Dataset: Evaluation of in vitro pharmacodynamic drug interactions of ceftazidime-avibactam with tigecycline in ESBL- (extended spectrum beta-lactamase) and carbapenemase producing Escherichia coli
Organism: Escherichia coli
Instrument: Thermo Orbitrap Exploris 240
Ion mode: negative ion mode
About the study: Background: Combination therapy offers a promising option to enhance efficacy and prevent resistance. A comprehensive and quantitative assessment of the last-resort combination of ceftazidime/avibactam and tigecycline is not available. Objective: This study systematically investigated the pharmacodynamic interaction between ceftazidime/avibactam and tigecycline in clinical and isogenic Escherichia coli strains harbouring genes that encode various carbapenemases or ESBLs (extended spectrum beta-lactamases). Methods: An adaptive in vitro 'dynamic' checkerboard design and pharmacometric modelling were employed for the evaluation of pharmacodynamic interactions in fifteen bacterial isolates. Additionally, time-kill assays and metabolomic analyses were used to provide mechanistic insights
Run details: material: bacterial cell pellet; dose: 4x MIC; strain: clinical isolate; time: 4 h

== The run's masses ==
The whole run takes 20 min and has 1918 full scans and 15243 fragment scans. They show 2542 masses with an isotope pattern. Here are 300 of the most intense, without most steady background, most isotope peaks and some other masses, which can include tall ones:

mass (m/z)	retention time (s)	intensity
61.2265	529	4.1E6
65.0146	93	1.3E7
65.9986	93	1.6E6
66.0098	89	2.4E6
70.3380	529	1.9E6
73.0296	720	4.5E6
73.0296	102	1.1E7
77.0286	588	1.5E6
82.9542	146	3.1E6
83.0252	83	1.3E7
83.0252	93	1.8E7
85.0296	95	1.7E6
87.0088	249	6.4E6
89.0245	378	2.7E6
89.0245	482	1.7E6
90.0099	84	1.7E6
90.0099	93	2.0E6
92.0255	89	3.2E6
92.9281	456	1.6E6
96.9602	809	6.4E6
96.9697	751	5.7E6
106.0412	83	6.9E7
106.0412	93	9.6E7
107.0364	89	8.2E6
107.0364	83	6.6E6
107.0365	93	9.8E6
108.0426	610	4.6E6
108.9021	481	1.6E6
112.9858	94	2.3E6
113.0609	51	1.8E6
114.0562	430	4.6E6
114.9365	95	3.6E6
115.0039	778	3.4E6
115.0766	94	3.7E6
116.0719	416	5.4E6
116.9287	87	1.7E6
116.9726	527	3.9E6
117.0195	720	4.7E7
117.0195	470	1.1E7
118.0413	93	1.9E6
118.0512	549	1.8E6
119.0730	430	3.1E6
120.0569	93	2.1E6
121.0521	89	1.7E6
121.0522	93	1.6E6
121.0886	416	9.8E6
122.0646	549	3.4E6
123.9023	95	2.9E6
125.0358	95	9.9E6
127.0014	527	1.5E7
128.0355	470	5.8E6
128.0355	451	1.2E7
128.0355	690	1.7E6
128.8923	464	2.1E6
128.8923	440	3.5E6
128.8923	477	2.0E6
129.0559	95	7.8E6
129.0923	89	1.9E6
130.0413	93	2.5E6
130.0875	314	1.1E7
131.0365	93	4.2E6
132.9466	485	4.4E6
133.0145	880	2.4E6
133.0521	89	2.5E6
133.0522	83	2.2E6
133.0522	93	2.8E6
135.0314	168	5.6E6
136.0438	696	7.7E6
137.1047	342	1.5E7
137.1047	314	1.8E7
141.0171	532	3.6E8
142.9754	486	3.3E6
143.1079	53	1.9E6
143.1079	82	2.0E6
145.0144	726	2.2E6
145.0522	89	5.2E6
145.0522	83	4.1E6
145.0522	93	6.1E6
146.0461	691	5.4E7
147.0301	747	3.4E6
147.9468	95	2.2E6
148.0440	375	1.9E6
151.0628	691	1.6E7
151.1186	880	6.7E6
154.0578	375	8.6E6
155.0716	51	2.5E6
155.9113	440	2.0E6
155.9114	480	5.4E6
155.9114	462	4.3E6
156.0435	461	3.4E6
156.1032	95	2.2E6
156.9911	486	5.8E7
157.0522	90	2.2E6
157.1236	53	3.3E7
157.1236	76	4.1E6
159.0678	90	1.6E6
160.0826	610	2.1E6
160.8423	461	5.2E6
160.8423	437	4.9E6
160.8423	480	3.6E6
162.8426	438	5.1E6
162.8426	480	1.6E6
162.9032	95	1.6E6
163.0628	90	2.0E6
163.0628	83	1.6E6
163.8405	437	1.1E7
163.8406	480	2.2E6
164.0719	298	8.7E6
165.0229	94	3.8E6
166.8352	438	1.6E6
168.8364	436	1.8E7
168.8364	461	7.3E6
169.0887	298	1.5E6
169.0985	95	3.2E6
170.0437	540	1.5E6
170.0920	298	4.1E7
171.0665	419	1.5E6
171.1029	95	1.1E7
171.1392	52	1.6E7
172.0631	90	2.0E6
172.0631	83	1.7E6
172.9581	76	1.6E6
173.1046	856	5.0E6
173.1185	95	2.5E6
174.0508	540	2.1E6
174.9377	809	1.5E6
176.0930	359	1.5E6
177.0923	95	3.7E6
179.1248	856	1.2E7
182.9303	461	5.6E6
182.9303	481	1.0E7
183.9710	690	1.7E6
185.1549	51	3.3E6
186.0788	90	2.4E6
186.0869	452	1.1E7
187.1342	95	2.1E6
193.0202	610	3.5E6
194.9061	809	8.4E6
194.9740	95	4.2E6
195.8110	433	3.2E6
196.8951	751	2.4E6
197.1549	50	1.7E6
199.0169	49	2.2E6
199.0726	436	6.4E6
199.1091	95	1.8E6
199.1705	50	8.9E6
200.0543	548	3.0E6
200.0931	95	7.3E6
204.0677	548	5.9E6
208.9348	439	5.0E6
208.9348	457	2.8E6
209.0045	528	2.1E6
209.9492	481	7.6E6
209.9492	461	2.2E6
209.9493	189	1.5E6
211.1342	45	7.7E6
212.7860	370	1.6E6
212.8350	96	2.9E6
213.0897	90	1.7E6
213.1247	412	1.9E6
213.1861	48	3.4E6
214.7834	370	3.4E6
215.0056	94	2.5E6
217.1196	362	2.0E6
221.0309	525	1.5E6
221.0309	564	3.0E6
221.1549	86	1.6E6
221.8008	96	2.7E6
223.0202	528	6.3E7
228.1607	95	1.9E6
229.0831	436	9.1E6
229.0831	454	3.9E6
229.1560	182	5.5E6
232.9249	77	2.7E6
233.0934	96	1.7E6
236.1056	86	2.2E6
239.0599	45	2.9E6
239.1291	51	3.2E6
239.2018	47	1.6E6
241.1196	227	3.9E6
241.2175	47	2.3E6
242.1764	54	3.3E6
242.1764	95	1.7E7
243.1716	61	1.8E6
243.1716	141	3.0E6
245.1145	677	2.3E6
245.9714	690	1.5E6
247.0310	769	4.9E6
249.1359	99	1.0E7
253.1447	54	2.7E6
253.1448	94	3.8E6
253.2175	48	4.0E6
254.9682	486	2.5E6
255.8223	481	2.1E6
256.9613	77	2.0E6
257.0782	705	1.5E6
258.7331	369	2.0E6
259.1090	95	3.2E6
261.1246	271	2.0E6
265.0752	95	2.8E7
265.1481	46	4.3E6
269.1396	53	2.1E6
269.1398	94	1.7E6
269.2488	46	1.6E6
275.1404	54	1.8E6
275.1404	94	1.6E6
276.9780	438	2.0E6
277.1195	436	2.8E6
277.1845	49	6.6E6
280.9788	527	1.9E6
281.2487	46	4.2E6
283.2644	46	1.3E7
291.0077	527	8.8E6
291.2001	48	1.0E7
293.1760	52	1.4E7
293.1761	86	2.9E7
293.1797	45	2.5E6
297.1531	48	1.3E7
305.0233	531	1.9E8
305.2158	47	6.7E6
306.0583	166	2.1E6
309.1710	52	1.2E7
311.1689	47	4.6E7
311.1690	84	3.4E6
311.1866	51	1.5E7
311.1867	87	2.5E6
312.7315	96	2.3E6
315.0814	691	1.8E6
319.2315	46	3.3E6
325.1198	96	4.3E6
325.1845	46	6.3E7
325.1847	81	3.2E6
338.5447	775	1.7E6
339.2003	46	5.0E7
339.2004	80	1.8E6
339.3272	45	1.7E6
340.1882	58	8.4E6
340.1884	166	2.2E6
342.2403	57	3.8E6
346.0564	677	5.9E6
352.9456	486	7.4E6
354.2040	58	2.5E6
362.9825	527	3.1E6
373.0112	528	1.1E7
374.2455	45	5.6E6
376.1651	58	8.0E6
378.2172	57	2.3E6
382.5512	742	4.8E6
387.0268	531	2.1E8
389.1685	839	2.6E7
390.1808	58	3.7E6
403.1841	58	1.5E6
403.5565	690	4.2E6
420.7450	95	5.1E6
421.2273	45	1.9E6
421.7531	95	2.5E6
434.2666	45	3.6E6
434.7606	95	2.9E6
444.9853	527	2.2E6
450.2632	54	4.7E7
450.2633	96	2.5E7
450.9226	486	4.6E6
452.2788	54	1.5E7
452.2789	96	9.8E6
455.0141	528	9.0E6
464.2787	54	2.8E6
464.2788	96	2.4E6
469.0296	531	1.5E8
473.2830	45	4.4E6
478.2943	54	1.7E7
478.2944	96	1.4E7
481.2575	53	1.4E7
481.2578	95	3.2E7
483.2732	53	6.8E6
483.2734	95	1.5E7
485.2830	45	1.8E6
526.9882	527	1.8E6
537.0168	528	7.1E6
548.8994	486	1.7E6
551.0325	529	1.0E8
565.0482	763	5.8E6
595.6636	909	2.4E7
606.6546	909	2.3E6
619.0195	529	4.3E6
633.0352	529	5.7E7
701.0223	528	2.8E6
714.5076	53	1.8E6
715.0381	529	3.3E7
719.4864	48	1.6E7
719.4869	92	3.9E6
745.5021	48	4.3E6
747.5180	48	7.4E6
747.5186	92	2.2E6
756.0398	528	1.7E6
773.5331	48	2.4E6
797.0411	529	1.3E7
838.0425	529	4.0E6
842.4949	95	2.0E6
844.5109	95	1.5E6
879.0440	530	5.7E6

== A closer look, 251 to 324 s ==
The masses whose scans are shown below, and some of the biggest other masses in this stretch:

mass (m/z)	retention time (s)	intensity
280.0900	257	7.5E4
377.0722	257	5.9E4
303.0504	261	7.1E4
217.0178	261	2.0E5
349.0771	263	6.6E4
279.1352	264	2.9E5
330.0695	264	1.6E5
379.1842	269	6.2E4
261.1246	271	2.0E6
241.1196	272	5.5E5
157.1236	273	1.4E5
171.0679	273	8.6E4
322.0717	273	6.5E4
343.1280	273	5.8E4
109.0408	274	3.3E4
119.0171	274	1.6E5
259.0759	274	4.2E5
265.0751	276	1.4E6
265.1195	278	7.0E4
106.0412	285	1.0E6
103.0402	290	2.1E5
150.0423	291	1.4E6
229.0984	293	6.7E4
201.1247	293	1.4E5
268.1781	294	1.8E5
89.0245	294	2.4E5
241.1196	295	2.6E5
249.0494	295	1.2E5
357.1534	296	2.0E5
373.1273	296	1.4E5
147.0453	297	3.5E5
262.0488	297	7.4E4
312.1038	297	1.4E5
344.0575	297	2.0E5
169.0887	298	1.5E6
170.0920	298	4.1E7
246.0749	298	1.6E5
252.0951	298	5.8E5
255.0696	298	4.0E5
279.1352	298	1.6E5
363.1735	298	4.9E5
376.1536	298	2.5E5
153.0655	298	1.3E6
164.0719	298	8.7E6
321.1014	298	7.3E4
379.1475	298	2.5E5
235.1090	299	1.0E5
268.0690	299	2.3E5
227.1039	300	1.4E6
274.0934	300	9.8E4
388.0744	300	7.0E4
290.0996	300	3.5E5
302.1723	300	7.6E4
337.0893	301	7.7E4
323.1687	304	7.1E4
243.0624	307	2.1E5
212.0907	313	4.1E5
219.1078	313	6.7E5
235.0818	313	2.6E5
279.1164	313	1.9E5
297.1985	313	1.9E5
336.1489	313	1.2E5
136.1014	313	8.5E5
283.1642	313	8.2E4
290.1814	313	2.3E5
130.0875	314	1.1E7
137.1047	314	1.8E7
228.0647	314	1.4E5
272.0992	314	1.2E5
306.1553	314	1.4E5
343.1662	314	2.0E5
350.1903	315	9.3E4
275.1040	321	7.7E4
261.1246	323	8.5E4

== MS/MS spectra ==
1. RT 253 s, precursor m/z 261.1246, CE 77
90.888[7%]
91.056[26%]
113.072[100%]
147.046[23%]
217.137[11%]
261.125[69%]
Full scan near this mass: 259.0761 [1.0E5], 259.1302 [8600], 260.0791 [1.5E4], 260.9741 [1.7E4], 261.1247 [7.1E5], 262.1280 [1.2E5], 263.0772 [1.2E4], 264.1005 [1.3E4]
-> The ion is C14H17N2O3-. Estimated probability 1.00. Likely class: Carboxylic acids and derivatives.
Annotated peaks:
- 91.056 = C7H7-
- 113.072 = C5H9N2O-
- 147.046 = C9H7O2-
- 261.125 = C14H17N2O3- (precursor)

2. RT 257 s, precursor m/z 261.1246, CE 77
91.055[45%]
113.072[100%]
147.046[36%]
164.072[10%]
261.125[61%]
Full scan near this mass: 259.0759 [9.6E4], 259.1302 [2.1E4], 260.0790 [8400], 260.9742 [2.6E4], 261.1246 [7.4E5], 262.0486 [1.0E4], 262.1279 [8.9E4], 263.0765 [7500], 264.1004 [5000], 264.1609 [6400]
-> The ion is C14H17N2O3-. Estimated probability 1.00.
Annotated peaks:
- 91.055 = C7H7-
- 113.072 = C5H9N2O-
- 147.046 = C9H7O2-
- 164.072 = C9H10NO2- loss of C5H7NO
- 261.125 = C14H17N2O3- (precursor)

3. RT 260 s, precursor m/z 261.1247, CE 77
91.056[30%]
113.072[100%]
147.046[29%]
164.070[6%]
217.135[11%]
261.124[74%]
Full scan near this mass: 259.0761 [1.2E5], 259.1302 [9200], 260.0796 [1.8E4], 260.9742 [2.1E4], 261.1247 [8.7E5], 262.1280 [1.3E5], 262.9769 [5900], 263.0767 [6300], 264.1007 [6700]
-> The ion is C14H17N2O3-. Estimated probability 1.00.
Annotated peaks:
- 91.056 = C7H7-
- 113.072 = C5H9N2O-
- 147.046 = C9H7O2-
- 217.135 = C13H17N2O- loss of CO2
- 261.124 = C14H17N2O3- (precursor)

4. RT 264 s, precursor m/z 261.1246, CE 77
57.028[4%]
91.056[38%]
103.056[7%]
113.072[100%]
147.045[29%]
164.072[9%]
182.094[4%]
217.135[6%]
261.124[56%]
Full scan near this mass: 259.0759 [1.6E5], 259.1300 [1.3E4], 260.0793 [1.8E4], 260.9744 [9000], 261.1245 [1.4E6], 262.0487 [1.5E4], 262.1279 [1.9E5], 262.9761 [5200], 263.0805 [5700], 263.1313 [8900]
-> The ion is C14H17N2O3-. Estimated probability 1.00.
Annotated peaks:
- 91.056 = C7H7-
- 103.056 = C8H7-
- 113.072 = C5H9N2O-
- 147.045 = C9H7O2-
- 164.072 = C9H10NO2- loss of C5H7NO
- 217.135 = C13H17N2O- loss of CO2
- 261.124 = C14H17N2O3- (precursor)

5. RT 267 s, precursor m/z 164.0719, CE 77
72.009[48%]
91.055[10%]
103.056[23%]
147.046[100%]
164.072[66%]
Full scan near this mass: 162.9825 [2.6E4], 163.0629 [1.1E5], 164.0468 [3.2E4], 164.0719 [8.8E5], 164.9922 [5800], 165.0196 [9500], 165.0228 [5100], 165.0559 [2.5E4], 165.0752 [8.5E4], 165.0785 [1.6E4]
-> Phenylalanine, NC(Cc1ccccc1)C(=O)O; C9H11NO2, [M-H]-. No standard was run. Estimated probability 0.97. Likely class: Carboxylic acids and derivatives.
Annotated peaks:
- 72.009 = C2H2NO2- loss of C7H8
- 91.055 = C7H7- loss of C2H3NO2
- 103.056 = C8H7- loss of CH3NO2
- 147.046 = C9H7O2- loss of NH3
- 164.072 = C9H10NO2- (precursor)
Structure candidates for C9H11NO2 [M-H]-, most likely first:
- Phenylalanine, NC(Cc1ccccc1)C(=O)O (0.97)
- other (0.03)

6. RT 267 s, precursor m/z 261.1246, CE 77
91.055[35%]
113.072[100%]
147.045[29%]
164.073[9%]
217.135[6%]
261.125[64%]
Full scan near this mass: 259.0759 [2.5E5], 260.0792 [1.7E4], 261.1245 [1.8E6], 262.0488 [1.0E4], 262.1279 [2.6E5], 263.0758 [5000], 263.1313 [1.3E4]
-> The ion is C14H17N2O3-. Estimated probability 1.00.
Annotated peaks:
- 91.055 = C7H7-
- 113.072 = C5H9N2O-
- 147.045 = C9H7O2-
- 164.073 = C9H10NO2- loss of C5H7NO
- 217.135 = C13H17N2O- loss of CO2
- 261.125 = C14H17N2O3- (precursor)

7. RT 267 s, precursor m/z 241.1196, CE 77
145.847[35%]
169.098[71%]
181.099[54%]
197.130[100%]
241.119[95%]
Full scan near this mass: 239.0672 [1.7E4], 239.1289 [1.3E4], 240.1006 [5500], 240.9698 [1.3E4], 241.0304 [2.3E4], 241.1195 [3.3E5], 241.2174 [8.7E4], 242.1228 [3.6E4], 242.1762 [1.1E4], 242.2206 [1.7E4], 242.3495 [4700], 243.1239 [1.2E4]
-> The ion is C11H17N2O4-. Estimated probability 0.97.
Annotated peaks:
- 169.098 = C8H13N2O2- loss of C3H4O2
- 181.099 = C9H13N2O2- loss of C2H4O2
- 197.130 = C10H17N2O2- loss of CO2
- 241.119 = C11H17N2O4- (precursor)

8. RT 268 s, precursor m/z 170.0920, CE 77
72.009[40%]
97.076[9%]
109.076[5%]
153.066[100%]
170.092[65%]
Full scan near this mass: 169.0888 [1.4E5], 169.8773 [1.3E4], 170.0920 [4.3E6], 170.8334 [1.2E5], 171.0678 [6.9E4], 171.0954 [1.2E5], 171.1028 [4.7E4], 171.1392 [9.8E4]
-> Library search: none. No confident formula. Losses from the precursor: NH3 to 153.066.

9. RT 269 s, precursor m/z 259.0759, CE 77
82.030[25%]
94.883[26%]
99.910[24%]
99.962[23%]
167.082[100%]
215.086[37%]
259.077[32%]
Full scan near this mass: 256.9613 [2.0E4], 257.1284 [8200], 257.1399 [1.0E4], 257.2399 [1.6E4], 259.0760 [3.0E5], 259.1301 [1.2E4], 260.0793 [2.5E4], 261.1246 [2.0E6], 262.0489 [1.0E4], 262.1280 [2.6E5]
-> [M-H]- of C10H16N2O4S; a weak lead is PyroGlu-Met, CSCCC(NC(=O)C1CCC(=O)N1)C(=O)O or something close to it. Estimated probability 0.68.
Annotated peaks:
- 82.030 = C4H4NO-
- 99.962 = C3O2S-•
- 167.082 = C8H11N2O2- loss of C2H4O2S
- 215.086 = C9H15N2O2S- loss of CO2
- 259.077 = C10H15N2O4S- (precursor)

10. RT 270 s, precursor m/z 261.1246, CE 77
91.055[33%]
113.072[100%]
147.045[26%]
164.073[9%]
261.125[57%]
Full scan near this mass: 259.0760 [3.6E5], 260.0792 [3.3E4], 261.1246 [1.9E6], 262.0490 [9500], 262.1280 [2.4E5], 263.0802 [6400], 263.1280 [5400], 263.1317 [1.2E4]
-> The ion is C14H17N2O3-. Estimated probability 1.00.
Annotated peaks:
- 91.055 = C7H7-
- 113.072 = C5H9N2O-
- 147.045 = C9H7O2-
- 164.073 = C9H10NO2- loss of C5H7NO
- 261.125 = C14H17N2O3- (precursor)

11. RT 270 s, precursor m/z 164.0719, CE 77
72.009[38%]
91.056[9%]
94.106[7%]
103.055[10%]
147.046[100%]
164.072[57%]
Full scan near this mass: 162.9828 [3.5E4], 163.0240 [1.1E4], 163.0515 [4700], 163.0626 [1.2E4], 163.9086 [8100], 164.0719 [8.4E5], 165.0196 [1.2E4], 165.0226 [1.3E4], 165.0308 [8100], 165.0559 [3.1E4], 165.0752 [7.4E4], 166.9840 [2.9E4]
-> Phenylalanine, NC(Cc1ccccc1)C(=O)O; C9H11NO2, [M-H]-. No standard was run. Estimated probability 0.97. Likely class: Carboxylic acids and derivatives.
Annotated peaks:
- 72.009 = C2H2NO2- loss of C7H8
- 91.056 = C7H7- loss of C2H3NO2
- 103.055 = C8H7- loss of CH3NO2
- 147.046 = C9H7O2- loss of NH3
- 164.072 = C9H10NO2- (precursor)
Structure candidates for C9H11NO2 [M-H]-, most likely first:
- Phenylalanine, NC(Cc1ccccc1)C(=O)O (0.97)
- other (0.03)

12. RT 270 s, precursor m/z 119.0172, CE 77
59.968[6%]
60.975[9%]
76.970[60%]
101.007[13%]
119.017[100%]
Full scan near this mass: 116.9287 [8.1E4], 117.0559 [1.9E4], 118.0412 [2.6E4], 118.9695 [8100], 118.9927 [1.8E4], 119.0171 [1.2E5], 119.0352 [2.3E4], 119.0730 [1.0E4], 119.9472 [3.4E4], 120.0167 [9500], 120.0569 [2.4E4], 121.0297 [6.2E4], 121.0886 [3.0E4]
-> Ion formula probably C4H7O2S-. Estimated probability 0.51. Likely class: Sulfonyls.
Annotated peaks:
- 60.975 = CHOS- loss of C3H6O
- 76.970 = CHO2S- loss of C3H6
- 101.007 = C4H5OS- loss of H2O
- 119.017 = C4H7O2S- (precursor)

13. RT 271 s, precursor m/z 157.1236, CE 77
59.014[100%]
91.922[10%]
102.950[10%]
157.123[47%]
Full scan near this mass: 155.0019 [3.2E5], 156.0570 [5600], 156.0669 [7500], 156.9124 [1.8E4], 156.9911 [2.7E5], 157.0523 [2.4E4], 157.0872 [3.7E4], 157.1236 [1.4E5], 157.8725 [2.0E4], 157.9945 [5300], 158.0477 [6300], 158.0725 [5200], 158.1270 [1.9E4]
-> Ion C9H17O2-, likely [M-H]- of C9H18O2; structure open. Estimated probability 0.91.
Annotated peaks:
- 59.014 = C2H3O2- loss of C7H14
- 157.123 = C9H17O2- (precursor)
Structure candidates for C9H18O2 [M-H]-, most likely first:
- Heptyl acetate, CCCCCCCOC(C)=O (0.30)
- other (0.70)

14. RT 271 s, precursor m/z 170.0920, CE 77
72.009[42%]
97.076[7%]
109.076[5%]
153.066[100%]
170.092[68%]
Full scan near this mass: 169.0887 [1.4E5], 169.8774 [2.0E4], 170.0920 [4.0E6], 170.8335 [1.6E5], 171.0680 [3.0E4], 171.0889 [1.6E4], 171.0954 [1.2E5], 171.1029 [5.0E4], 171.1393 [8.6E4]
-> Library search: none. No confident formula. Losses from the precursor: NH3 to 153.066.

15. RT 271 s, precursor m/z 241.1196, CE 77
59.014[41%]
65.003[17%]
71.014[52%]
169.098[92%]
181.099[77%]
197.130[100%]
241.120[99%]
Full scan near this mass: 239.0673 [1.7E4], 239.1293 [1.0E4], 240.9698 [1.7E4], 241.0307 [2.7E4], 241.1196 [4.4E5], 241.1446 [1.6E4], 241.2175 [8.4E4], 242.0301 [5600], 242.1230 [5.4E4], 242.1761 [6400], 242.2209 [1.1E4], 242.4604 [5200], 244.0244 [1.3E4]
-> The ion is C11H17N2O4-. Estimated probability 1.00.
Annotated peaks:
- 59.014 = C2H3O2-
- 65.003 = C4HO-
- 71.014 = C3H3O2-
- 169.098 = C8H13N2O2- loss of C3H4O2
- 181.099 = C9H13N2O2- loss of C2H4O2
- 197.130 = C10H17N2O2- loss of CO2
- 241.120 = C11H17N2O4- (precursor)

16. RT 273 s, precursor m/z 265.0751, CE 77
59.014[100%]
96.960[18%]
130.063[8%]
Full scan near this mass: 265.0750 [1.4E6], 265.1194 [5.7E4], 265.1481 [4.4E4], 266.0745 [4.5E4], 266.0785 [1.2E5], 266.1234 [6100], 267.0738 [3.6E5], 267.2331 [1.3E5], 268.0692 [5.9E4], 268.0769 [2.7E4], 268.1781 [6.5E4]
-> Ion formula probably C10H17O6S-. Estimated probability 0.62.
Annotated peaks:
- 59.014 = C2H3O2-
- 96.960 = HO4S-

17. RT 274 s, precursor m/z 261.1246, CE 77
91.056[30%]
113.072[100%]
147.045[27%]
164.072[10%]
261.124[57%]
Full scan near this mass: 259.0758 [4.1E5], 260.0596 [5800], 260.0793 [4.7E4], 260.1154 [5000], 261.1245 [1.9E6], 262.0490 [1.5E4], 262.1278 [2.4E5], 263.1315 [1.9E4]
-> The ion is C14H17N2O3-. Estimated probability 1.00.
Annotated peaks:
- 91.056 = C7H7-
- 113.072 = C5H9N2O-
- 147.045 = C9H7O2-
- 164.072 = C9H10NO2- loss of C5H7NO
- 261.124 = C14H17N2O3- (precursor)

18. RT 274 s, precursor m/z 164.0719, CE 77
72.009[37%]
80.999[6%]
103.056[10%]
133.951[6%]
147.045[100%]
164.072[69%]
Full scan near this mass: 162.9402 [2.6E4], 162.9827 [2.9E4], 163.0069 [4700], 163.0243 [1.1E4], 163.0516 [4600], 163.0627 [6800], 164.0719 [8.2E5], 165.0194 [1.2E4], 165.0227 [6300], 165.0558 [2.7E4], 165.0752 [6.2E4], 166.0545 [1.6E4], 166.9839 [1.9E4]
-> Phenylalanine, NC(Cc1ccccc1)C(=O)O; C9H11NO2, [M-H]-. No standard was run. Estimated probability 0.97. Likely class: Carboxylic acids and derivatives.
Annotated peaks:
- 72.009 = C2H2NO2- loss of C7H8
- 80.999 = C4HO2- loss of C5H9N
- 103.056 = C8H7- loss of CH3NO2
- 147.045 = C9H7O2- loss of NH3
- 164.072 = C9H10NO2- (precursor)
Structure candidates for C9H11NO2 [M-H]-, most likely first:
- Phenylalanine, NC(Cc1ccccc1)C(=O)O (0.97)
- other (0.03)

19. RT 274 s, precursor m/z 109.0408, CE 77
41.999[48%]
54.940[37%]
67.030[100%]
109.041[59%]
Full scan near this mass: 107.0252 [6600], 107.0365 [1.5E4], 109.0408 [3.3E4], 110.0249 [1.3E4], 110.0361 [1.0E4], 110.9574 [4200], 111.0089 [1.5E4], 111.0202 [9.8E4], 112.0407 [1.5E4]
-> Ion C5H5N2O-, likely [M-H]- of C5H6N2O; structure open. Estimated probability 0.99.
Annotated peaks:
- 41.999 = CNO- loss of C4H5N
- 67.030 = C3H3N2- loss of C2H2O
- 109.041 = C5H5N2O- (precursor)
Structure candidates for C5H6N2O [M-H]-, most likely first:
- 1-Acetylimidazole, CC(=O)n1ccnc1 (0.36)
- Imidazole-4-acetaldehyde, O=CCc1c[nH]cn1 (0.09)
- 1-imidazol-1-ylethenol, C=C(O)n1ccnc1 (0.03)
- other (0.52)

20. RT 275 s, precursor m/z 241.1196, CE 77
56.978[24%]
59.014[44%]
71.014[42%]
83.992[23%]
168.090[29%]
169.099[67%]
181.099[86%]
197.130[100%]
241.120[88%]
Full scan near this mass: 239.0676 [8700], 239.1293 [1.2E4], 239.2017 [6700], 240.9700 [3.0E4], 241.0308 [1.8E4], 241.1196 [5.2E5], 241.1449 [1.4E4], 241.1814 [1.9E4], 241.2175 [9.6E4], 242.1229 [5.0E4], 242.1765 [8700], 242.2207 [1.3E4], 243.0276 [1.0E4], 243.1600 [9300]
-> The ion is C11H17N2O4-. Estimated probability 1.00.
Annotated peaks:
- 59.014 = C2H3O2-
- 71.014 = C3H3O2-
- 168.090 = C8H12N2O2-•
- 169.099 = C8H13N2O2- loss of C3H4O2
- 181.099 = C9H13N2O2- loss of C2H4O2
- 197.130 = C10H17N2O2- loss of CO2
- 241.120 = C11H17N2O4- (precursor)

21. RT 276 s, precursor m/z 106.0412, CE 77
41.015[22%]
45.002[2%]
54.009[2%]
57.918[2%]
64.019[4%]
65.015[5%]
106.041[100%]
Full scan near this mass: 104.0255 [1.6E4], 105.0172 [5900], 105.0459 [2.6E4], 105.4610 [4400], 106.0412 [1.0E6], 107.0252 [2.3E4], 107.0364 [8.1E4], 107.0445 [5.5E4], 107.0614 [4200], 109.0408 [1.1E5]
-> Ion C5H4N3-, likely [M-H]- of C5H5N3; structure open. Estimated probability 0.89.
Annotated peaks:
- 64.019 = C4H2N- loss of CH2N2
- 65.015 = C3HN2- loss of C2H3N
- 106.041 = C5H4N3- (precursor)
Structure candidates for C5H5N3 [M-H]-, most likely first:
- 5-ethynyl-1H-imidazol-2-amine, C#Cc1cnc(N)[nH]1 (0.11)
- CC(CC#N)=NC#N (in silico) (0.04)
- other (0.85)

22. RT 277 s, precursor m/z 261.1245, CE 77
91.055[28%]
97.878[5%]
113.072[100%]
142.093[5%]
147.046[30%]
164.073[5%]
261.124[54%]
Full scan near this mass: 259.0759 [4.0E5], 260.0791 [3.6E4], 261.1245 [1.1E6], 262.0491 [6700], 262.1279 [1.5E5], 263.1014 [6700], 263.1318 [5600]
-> The ion is C14H17N2O3-. Estimated probability 1.00.
Annotated peaks:
- 91.055 = C7H7-
- 113.072 = C5H9N2O-
- 147.046 = C9H7O2-
- 261.124 = C14H17N2O3- (precursor)

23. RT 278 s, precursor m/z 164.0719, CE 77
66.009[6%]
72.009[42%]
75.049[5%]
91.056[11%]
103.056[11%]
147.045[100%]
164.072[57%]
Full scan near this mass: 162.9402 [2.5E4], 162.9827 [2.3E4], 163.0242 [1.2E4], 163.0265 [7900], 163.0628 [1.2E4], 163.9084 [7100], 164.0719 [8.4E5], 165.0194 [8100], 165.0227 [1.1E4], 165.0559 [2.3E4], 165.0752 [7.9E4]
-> Phenylalanine, NC(Cc1ccccc1)C(=O)O; C9H11NO2, [M-H]-. No standard was run. Estimated probability 0.97. Likely class: Carboxylic acids and derivatives.
Annotated peaks:
- 72.009 = C2H2NO2- loss of C7H8
- 91.056 = C7H7- loss of C2H3NO2
- 103.056 = C8H7- loss of CH3NO2
- 147.045 = C9H7O2- loss of NH3
- 164.072 = C9H10NO2- (precursor)
Structure candidates for C9H11NO2 [M-H]-, most likely first:
- Phenylalanine, NC(Cc1ccccc1)C(=O)O (0.97)
- other (0.03)

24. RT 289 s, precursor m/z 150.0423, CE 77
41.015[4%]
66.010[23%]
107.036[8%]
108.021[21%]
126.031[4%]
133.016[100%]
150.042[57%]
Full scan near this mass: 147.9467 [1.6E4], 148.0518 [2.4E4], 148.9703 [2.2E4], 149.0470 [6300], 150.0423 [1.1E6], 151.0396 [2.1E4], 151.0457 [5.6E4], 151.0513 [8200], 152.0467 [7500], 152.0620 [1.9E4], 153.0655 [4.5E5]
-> Putatively guanine (C5H5N5O, [M-H]-): Nc1nc(=O)c2[nH]cnc2[nH]1 No standard was run, so an isomer is possible.
Annotated peaks:
- 107.036 = C4H3N4- loss of HNCO
- 108.021 = C4H2N3O- loss of CH2N2
- 150.042 = C5H4N5O- (precursor)

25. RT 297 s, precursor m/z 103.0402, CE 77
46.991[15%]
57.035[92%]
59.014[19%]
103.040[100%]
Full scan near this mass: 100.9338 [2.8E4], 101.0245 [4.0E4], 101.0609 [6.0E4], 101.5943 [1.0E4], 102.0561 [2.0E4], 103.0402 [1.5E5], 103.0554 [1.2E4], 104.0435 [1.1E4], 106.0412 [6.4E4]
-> The ion is C4H7O3-. Estimated probability 1.00.
Annotated peaks:
- 57.035 = C3H5O- loss of CH2O2
- 59.014 = C2H3O2- loss of C2H4O
- 103.040 = C4H7O3- (precursor)

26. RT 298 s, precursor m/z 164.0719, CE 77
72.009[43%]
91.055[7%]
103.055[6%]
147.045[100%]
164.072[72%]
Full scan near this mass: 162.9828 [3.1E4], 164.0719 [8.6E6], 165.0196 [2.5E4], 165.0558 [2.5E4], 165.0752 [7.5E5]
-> The ion is C9H10NO2-. Estimated probability 1.00.
Annotated peaks:
- 72.009 = C2H2NO2- loss of C7H8
- 91.055 = C7H7- loss of C2H3NO2
- 103.055 = C8H7- loss of CH3NO2
- 147.045 = C9H7O2- loss of NH3
- 164.072 = C9H10NO2- (precursor)

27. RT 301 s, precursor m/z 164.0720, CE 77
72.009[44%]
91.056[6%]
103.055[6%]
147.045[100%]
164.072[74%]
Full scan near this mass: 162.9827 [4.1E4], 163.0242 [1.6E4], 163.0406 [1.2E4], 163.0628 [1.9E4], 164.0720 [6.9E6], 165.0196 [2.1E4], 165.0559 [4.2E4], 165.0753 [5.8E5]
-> Phenylalanine, NC(Cc1ccccc1)C(=O)O; C9H11NO2, [M-H]-. No standard was run. Estimated probability 0.97.
Annotated peaks:
- 72.009 = C2H2NO2- loss of C7H8
- 91.056 = C7H7- loss of C2H3NO2
- 103.055 = C8H7- loss of CH3NO2
- 147.045 = C9H7O2- loss of NH3
- 164.072 = C9H10NO2- (precursor)
Structure candidates for C9H11NO2 [M-H]-, most likely first:
- Phenylalanine, NC(Cc1ccccc1)C(=O)O (0.97)
- other (0.03)

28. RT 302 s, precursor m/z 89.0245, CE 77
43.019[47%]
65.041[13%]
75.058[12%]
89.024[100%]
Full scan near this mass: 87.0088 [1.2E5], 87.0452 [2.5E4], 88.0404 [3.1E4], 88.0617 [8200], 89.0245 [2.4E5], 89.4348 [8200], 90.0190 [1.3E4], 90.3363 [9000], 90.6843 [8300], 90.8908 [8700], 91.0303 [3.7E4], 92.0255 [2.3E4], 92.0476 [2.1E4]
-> The ion is C3H5O3-. Estimated probability 1.00.
Annotated peaks:
- 43.019 = C2H3O- loss of CH2O2
- 89.024 = C3H5O3- (precursor)

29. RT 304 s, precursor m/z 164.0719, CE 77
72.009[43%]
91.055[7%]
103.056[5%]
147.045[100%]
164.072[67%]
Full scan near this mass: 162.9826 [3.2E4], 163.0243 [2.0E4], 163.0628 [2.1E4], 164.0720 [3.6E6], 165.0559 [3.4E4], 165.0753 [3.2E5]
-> Phenylalanine, NC(Cc1ccccc1)C(=O)O; C9H11NO2, [M-H]-. No standard was run. Estimated probability 0.97. Likely class: Carboxylic acids and derivatives.
Annotated peaks:
- 72.009 = C2H2NO2- loss of C7H8
- 91.055 = C7H7- loss of C2H3NO2
- 103.056 = C8H7- loss of CH3NO2
- 147.045 = C9H7O2- loss of NH3
- 164.072 = C9H10NO2- (precursor)
Structure candidates for C9H11NO2 [M-H]-, most likely first:
- Phenylalanine, NC(Cc1ccccc1)C(=O)O (0.97)
- other (0.03)

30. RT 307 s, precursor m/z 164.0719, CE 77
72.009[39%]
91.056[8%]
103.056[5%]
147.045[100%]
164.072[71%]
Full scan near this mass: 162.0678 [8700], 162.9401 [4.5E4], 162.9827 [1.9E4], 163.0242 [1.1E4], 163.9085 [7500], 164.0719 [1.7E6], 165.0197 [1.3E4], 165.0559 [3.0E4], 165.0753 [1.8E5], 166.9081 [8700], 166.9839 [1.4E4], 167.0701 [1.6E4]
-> Phenylalanine, NC(Cc1ccccc1)C(=O)O; C9H11NO2, [M-H]-. No standard was run. Estimated probability 0.97.
Annotated peaks:
- 72.009 = C2H2NO2- loss of C7H8
- 91.056 = C7H7- loss of C2H3NO2
- 103.056 = C8H7- loss of CH3NO2
- 147.045 = C9H7O2- loss of NH3
- 164.072 = C9H10NO2- (precursor)
Structure candidates for C9H11NO2 [M-H]-, most likely first:
- Phenylalanine, NC(Cc1ccccc1)C(=O)O (0.97)
- other (0.03)

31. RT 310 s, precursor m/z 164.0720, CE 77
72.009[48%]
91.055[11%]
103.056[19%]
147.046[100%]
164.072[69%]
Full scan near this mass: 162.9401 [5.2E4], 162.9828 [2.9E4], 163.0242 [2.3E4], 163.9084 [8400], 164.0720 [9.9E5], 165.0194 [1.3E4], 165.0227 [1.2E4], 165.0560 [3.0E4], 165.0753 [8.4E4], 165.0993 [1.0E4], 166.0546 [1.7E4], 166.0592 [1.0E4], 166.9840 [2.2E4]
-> Phenylalanine, NC(Cc1ccccc1)C(=O)O; C9H11NO2, [M-H]-. No standard was run. Estimated probability 0.97.
Annotated peaks:
- 72.009 = C2H2NO2- loss of C7H8
- 91.055 = C7H7- loss of C2H3NO2
- 103.056 = C8H7- loss of CH3NO2
- 147.046 = C9H7O2- loss of NH3
- 164.072 = C9H10NO2- (precursor)
Structure candidates for C9H11NO2 [M-H]-, most likely first:
- Phenylalanine, NC(Cc1ccccc1)C(=O)O (0.97)
- other (0.03)

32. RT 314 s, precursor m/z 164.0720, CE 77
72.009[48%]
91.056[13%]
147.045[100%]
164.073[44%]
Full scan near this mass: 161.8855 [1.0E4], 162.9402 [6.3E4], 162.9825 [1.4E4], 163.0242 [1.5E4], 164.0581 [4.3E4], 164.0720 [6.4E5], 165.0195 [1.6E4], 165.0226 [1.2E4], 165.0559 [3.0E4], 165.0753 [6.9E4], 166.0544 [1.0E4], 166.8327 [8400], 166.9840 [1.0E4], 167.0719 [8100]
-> Phenylalanine, NC(Cc1ccccc1)C(=O)O; C9H11NO2, [M-H]-. No standard was run. Estimated probability 0.97. Likely class: Carboxylic acids and derivatives.
Annotated peaks:
- 72.009 = C2H2NO2- loss of C7H8
- 91.056 = C7H7- loss of C2H3NO2
- 147.045 = C9H7O2- loss of NH3
- 164.073 = C9H10NO2- (precursor)
Structure candidates for C9H11NO2 [M-H]-, most likely first:
- Phenylalanine, NC(Cc1ccccc1)C(=O)O (0.97)
- other (0.03)

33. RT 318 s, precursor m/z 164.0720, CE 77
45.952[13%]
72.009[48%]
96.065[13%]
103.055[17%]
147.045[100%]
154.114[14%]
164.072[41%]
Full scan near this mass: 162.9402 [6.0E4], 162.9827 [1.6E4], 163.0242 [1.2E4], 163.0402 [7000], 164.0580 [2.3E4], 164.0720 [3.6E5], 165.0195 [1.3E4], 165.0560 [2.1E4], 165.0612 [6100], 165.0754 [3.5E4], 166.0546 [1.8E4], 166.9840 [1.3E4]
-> Phenylalanine, NC(Cc1ccccc1)C(=O)O; C9H11NO2, [M-H]-. No standard was run. Estimated probability 0.94.
Annotated peaks:
- 72.009 = C2H2NO2- loss of C7H8
- 103.055 = C8H7- loss of CH3NO2
- 147.045 = C9H7O2- loss of NH3
- 164.072 = C9H10NO2- (precursor)
Structure candidates for C9H11NO2 [M-H]-, most likely first:
- Phenylalanine, NC(Cc1ccccc1)C(=O)O (0.94)
- other (0.06)

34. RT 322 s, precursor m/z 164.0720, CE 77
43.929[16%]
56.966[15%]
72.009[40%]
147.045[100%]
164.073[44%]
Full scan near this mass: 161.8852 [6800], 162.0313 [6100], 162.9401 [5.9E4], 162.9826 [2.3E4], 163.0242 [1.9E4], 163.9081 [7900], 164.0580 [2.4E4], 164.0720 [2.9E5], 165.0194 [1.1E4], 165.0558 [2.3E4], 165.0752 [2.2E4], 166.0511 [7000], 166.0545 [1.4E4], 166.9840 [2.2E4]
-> Ion C9H10NO2-, likely [M-H]- of C9H11NO2; structure open. Estimated probability 0.96.
Annotated peaks:
- 72.009 = C2H2NO2- loss of C7H8
- 147.045 = C9H7O2- loss of NH3
- 164.073 = C9H10NO2- (precursor)
Structure candidates for C9H11NO2 [M-H]-, most likely first:
- Phenylalanine, NC(Cc1ccccc1)C(=O)O (0.41)
- other (0.59)

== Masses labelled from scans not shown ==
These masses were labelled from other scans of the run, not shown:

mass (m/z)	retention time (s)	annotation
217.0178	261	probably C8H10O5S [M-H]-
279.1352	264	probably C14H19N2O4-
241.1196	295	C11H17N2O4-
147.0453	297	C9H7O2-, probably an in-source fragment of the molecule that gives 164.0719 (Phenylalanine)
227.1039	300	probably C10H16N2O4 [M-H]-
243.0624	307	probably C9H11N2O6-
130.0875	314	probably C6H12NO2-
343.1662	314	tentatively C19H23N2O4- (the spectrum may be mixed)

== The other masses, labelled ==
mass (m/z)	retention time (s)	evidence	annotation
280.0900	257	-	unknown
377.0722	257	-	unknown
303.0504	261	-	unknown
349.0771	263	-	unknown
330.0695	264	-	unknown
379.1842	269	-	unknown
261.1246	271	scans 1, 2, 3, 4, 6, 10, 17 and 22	C14H17N2O3-
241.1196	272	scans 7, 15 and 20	C11H17N2O4-
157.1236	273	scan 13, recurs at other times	probably C9H18O2 [M-H]- (perhaps background, or a peak's tail)
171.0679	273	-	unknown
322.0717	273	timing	probably [M+NO3]- of the molecule that gives 259.0759 (tentatively PyroGlu-Met or an isomer)
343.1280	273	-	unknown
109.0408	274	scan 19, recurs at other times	probably C5H6N2O [M-H]- (perhaps background, or a peak's tail)
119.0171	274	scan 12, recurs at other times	tentatively C4H7O2S- (perhaps background, or a peak's tail)
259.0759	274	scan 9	tentatively PyroGlu-Met or an isomer, C10H16N2O4S [M-H]-
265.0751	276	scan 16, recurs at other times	tentatively C10H17O6S- (perhaps background, or a peak's tail)
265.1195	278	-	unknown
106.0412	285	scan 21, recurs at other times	probably C5H5N3 [M-H]- (perhaps background, or a peak's tail)
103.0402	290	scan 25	C4H7O3-
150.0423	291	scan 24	putatively guanine, C5H5N5O [M-H]-
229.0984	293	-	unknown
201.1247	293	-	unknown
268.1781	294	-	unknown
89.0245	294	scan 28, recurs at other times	C3H5O3- (perhaps background, or a peak's tail)
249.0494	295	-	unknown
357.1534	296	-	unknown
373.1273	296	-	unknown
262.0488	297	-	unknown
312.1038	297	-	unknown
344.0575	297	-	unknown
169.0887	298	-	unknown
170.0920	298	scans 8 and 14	unknown
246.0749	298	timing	probably [M-H+CH3COONa]- of the molecule that gives 164.0719 (Phenylalanine)
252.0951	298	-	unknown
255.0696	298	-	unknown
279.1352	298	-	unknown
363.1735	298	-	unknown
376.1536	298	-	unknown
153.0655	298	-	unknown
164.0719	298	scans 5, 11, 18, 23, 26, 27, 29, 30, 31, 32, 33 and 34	Phenylalanine, C9H11NO2 [M-H]-
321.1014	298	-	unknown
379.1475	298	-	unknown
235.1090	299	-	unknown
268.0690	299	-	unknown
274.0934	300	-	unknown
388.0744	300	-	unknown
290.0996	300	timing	probably [M+NO3]- of the molecule that gives 227.1039 (C10H16N2O4)
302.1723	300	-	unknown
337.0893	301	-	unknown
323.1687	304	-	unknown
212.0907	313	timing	probably [M-H+CH3COONa]- of the molecule that gives 130.0875 (C6H13NO2)
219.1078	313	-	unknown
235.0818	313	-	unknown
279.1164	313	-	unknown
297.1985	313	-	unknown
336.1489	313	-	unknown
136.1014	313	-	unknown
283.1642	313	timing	probably [2M+Na-2H]- of the molecule that gives 130.0875 (C6H13NO2)
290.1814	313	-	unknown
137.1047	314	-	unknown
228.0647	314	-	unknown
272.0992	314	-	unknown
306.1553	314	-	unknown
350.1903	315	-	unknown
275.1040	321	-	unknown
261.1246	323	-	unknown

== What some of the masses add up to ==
- At 274 s, 2 masses probably come from one molecule, tentatively PyroGlu-Met or an isomer (C10H16N2O4S): 259.0759 [M-H]- and 322.0717 [M+NO3]-.
- At 298 s, 3 masses probably come from one molecule, Phenylalanine (C9H11NO2): 164.0719 [M-H]-, 246.0749 [M-H+CH3COONa]- and 147.0453 fragment.
- At 300 s, 2 masses probably come from one molecule, C10H16N2O4: 227.1039 [M-H]- and 290.0996 [M+NO3]-.
- At 314 s, 3 masses probably come from one molecule, C6H13NO2: 130.0875 [M-H]-, 212.0907 [M-H+CH3COONa]- and 283.1642 [2M+Na-2H]-.